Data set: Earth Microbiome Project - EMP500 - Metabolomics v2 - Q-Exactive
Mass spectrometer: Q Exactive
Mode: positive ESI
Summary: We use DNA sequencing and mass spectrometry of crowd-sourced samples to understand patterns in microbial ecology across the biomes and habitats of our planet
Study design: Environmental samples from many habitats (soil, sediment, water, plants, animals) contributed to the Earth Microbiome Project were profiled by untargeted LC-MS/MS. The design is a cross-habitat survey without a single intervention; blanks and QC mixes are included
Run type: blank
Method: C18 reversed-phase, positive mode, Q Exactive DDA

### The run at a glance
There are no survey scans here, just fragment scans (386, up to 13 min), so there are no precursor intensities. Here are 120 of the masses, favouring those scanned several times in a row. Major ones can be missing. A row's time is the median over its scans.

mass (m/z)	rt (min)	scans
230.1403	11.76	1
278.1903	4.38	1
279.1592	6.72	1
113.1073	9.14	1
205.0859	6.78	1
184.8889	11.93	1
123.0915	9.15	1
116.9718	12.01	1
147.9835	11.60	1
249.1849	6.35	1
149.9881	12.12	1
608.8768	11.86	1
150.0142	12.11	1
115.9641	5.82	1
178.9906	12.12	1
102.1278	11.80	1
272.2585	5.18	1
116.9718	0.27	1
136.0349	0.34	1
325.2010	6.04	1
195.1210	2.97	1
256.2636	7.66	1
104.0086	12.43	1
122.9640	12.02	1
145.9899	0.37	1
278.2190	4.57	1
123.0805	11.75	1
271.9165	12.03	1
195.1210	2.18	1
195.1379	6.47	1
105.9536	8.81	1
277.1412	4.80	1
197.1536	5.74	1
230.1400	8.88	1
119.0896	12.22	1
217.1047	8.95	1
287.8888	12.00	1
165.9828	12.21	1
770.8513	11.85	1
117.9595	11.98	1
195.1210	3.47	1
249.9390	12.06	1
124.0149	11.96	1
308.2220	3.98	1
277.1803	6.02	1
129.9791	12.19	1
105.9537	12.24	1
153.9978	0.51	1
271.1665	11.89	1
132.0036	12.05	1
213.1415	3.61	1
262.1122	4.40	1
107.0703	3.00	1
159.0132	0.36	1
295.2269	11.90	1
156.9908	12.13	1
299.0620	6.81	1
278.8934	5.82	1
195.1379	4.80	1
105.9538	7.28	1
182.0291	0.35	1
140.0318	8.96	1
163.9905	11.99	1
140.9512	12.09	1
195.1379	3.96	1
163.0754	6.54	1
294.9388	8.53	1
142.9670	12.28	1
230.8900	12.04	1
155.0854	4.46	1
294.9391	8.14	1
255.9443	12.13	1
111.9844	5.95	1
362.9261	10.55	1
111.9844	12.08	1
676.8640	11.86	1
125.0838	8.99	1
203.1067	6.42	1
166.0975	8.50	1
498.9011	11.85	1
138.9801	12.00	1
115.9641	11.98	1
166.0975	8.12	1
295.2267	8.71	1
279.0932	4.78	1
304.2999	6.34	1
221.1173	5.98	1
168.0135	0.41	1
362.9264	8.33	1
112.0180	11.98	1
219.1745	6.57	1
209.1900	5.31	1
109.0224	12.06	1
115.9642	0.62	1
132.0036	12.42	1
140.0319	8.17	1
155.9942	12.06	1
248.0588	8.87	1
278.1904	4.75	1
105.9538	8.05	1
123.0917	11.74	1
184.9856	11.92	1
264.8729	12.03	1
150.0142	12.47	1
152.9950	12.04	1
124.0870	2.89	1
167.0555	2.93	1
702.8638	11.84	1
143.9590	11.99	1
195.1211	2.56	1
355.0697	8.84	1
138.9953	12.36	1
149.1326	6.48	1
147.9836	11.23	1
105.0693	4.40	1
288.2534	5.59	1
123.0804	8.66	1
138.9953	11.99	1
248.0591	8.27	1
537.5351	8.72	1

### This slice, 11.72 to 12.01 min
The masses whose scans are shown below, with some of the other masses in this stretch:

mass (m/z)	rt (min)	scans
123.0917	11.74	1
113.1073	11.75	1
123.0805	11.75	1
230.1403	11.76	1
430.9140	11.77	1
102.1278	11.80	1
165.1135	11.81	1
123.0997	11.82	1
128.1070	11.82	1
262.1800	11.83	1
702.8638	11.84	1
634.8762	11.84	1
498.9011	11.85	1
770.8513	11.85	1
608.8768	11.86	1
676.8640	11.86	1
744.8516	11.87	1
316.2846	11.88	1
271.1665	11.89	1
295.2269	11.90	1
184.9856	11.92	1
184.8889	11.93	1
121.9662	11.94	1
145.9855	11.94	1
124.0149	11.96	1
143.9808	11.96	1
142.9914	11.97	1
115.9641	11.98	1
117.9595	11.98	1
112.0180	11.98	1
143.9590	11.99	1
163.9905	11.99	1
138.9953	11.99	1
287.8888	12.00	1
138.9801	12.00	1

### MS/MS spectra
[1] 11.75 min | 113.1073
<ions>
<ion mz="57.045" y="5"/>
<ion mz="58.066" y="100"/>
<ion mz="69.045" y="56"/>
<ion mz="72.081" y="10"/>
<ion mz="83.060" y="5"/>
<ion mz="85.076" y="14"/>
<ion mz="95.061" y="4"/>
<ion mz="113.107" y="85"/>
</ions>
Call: Likely formula C6H12N2 ([M+H]+, ion C6H13N2+). Class: Organonitrogen compounds.
Chance of each structure for C6H13N2 [M]+: 0.15 cyanomethyl-ethyl-dimethylazanium, CC[N+](C)(C)CC#N; 0.85 none of these
Assigned peaks: m/z 113.107 C6H13N2+ (precursor); m/z 85.076 C4H9N2+ (C2H4 lost); m/z 83.060 C4H7N2+ (C2H6 lost); m/z 72.081 C4H10N+ (C2H3N lost); m/z 69.045 C3H5N2+ (C3H8 lost); m/z 58.066 C3H8N+ (C3H5N lost); m/z 57.045 C2H5N2+ (C4H8 lost)

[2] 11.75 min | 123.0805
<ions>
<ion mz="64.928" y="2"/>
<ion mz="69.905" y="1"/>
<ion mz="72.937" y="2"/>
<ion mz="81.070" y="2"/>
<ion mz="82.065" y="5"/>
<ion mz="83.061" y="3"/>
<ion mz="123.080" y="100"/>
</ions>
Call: Ion formula probably C8H11O+. A better scan would help confirm this.

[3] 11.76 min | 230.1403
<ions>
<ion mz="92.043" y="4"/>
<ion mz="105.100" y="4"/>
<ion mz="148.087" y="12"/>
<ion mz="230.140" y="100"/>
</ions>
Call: Ion formula probably C12H16N5+.
Assigned peaks: m/z 230.140 C12H16N5+ (precursor); m/z 148.087 C8H10N3+ (C4H6N2 lost)

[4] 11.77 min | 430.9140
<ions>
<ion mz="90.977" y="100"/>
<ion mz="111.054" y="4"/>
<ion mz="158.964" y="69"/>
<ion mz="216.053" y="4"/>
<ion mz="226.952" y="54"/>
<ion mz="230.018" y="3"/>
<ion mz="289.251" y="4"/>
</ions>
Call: Likely salt cluster ion.

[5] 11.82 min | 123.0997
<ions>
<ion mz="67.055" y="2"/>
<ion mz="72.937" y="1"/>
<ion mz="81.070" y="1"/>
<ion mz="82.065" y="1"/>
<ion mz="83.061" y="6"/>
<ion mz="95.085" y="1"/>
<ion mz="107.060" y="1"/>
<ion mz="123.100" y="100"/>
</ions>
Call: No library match. No formula scored well.

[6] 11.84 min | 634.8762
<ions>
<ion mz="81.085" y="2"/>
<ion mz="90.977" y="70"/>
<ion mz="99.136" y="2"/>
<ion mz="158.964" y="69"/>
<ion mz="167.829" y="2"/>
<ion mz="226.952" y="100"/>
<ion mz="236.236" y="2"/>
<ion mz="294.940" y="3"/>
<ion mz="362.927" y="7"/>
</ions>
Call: Likely salt cluster ion.

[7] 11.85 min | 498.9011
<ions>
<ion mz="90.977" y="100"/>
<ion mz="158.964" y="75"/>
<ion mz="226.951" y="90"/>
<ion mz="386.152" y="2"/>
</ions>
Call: Likely salt cluster ion.

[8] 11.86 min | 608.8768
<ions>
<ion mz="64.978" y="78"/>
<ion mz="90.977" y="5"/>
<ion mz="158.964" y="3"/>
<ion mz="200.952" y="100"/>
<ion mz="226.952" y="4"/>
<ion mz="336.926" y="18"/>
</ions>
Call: Likely inorganic or metal-containing ion.

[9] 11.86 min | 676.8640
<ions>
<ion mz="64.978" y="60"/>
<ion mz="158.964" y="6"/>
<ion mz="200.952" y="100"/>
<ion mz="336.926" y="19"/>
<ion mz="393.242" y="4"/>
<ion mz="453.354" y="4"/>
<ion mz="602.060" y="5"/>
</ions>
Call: Likely inorganic or metal-containing ion.

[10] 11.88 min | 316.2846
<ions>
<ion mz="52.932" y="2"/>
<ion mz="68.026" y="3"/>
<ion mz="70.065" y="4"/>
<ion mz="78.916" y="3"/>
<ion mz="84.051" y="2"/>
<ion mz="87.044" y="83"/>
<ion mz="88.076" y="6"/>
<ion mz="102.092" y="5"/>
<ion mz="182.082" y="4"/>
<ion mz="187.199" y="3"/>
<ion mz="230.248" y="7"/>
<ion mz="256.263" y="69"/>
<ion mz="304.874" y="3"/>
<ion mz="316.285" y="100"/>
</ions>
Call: Likely formula C18H37NO3 ([M+H]+, ion C18H38NO3+).
Chance of each structure for C18H37NO3 [M+H]+: 0.57 2-[dodecyl(2-hydroxyethyl)amino]ethyl acetate, CCCCCCCCCCCCN(CCO)CCOC(C)=O; 0.43 none of these
Assigned peaks: m/z 316.285 C18H38NO3+ (precursor); m/z 256.263 C16H34NO+ (C2H4O2 lost); m/z 230.248 C14H32NO+ (C4H6O2 lost); m/z 102.092 C5H12NO+; m/z 88.076 C4H10NO+; m/z 87.044 C4H7O2+; m/z 70.065 C4H8N+

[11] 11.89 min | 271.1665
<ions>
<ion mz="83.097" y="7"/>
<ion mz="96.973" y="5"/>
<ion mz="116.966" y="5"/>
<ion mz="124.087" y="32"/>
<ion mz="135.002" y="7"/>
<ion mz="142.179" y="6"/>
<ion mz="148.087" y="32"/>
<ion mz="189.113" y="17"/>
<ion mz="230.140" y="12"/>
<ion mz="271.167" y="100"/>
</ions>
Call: Ion formula probably C14H19N6+.
Assigned peaks: m/z 271.167 C14H19N6+ (precursor); m/z 230.140 C12H16N5+ (C2H3N lost); m/z 189.113 C10H13N4+ (C4H6N2 lost); m/z 148.087 C8H10N3+; m/z 124.087 C6H10N3+

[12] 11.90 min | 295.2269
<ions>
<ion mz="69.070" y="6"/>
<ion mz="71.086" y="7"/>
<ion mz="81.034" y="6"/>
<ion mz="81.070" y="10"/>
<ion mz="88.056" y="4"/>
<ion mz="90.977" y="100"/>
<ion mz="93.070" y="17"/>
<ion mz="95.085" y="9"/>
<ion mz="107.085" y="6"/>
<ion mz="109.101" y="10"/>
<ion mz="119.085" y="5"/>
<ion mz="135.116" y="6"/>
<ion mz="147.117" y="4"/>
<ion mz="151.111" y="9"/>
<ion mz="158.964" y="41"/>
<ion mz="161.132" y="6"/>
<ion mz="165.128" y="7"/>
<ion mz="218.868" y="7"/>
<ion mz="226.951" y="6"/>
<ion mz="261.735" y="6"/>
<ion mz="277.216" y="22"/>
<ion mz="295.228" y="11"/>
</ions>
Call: Likely formula C18H30O3 ([M+H]+, ion C18H31O3+). Some main peaks are unassigned, so the spectrum may be mixed.

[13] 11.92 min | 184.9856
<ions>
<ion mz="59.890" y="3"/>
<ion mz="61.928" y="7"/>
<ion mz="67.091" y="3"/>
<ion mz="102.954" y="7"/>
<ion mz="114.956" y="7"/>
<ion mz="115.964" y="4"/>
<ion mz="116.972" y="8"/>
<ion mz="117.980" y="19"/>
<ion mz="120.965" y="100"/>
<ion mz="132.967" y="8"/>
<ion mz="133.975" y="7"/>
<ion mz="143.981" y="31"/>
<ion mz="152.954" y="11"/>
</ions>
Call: Likely inorganic or metal-containing ion.

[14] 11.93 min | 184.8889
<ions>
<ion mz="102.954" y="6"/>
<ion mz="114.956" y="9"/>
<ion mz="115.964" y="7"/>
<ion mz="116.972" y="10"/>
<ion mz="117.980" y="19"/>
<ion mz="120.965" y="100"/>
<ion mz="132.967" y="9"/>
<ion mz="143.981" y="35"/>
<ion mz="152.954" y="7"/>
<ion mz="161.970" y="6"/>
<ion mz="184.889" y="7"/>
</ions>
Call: Likely inorganic or metal-containing ion.

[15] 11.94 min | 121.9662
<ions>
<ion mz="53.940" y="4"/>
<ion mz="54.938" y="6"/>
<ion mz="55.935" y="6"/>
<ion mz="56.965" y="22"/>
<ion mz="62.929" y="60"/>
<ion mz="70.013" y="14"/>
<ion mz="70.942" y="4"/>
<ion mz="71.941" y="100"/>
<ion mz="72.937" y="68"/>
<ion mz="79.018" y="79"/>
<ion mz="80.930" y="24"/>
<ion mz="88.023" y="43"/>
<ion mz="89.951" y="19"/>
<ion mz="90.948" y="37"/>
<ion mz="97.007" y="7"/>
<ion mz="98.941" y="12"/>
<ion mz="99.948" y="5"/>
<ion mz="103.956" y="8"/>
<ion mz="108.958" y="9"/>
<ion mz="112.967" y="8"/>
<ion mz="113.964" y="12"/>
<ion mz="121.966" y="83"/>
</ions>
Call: Likely inorganic or metal-containing ion.

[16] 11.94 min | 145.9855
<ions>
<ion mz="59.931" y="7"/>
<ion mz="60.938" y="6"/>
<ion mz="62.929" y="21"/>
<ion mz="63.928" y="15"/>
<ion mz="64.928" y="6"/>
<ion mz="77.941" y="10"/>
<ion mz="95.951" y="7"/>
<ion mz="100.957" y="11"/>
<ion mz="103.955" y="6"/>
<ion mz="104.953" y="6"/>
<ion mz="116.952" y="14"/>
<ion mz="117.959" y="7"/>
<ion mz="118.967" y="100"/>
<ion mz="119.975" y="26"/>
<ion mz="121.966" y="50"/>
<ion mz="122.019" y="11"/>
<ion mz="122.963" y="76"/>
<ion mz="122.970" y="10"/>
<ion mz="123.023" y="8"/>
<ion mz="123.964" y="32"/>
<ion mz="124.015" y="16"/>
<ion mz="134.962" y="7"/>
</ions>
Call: Likely inorganic or metal-containing ion.

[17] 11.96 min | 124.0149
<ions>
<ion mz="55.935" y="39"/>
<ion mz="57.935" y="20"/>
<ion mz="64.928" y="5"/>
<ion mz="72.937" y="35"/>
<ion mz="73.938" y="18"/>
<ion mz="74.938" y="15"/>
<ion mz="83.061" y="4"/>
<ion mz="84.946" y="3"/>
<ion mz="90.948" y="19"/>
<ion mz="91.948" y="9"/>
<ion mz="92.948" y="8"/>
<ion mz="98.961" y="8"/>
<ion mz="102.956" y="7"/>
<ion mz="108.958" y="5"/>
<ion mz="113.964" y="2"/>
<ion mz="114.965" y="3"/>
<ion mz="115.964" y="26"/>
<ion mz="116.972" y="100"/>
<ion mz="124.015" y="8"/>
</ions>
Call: Likely inorganic or metal-containing ion.

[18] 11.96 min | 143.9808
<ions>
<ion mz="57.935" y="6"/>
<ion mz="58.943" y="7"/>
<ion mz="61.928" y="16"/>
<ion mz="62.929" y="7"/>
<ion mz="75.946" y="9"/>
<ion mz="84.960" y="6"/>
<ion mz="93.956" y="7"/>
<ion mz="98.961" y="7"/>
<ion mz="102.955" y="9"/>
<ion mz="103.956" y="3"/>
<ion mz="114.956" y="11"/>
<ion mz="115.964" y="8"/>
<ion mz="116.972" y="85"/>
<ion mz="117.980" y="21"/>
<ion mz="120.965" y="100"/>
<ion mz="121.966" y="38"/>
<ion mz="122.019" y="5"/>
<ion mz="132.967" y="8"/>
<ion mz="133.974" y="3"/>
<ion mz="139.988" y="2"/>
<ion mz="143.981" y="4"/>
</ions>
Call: Likely inorganic or metal-containing ion.

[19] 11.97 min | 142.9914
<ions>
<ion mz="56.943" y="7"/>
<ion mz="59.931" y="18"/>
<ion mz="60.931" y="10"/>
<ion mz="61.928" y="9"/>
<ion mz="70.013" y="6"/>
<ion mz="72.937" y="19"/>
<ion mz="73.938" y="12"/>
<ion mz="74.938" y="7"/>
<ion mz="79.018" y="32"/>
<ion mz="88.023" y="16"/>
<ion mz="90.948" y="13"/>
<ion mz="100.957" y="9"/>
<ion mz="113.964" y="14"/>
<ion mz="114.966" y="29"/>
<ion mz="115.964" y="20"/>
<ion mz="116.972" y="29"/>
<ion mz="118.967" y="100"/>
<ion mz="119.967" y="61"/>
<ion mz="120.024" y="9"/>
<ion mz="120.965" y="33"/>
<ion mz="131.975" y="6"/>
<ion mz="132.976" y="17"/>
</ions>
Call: Likely inorganic or metal-containing ion.

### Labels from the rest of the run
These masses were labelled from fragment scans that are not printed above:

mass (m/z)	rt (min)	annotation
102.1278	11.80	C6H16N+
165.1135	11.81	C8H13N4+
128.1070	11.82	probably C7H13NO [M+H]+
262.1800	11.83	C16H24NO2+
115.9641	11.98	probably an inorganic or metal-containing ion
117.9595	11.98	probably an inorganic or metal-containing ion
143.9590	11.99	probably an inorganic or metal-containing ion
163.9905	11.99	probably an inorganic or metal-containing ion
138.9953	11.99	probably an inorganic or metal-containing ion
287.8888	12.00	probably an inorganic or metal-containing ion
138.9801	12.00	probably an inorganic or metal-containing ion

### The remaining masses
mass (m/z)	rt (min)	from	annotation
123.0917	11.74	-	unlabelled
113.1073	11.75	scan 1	probably C6H12N2 [M+H]+
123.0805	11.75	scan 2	tentatively C8H11O+
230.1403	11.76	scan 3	tentatively C12H16N5+
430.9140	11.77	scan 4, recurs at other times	probably a salt cluster ion (perhaps background, or a peak's tail)
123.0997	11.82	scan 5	unlabelled
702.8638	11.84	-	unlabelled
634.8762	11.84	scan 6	probably a salt cluster ion
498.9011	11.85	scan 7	probably a salt cluster ion
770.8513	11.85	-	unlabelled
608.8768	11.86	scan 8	probably an inorganic or metal-containing ion
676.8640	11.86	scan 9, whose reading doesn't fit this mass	unlabelled
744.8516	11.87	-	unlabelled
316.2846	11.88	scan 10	probably C18H37NO3 [M+H]+
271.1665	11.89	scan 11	tentatively C14H19N6+
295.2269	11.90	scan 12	probably C18H30O3 [M+H]+ (the spectrum may be mixed)
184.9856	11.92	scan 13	probably an inorganic or metal-containing ion
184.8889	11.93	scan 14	probably an inorganic or metal-containing ion
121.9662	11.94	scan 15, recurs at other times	probably an inorganic or metal-containing ion (perhaps background, or a peak's tail)
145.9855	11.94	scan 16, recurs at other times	probably an inorganic or metal-containing ion (perhaps background, or a peak's tail)
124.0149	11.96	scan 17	probably an inorganic or metal-containing ion
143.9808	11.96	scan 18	probably an inorganic or metal-containing ion
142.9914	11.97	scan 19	probably an inorganic or metal-containing ion
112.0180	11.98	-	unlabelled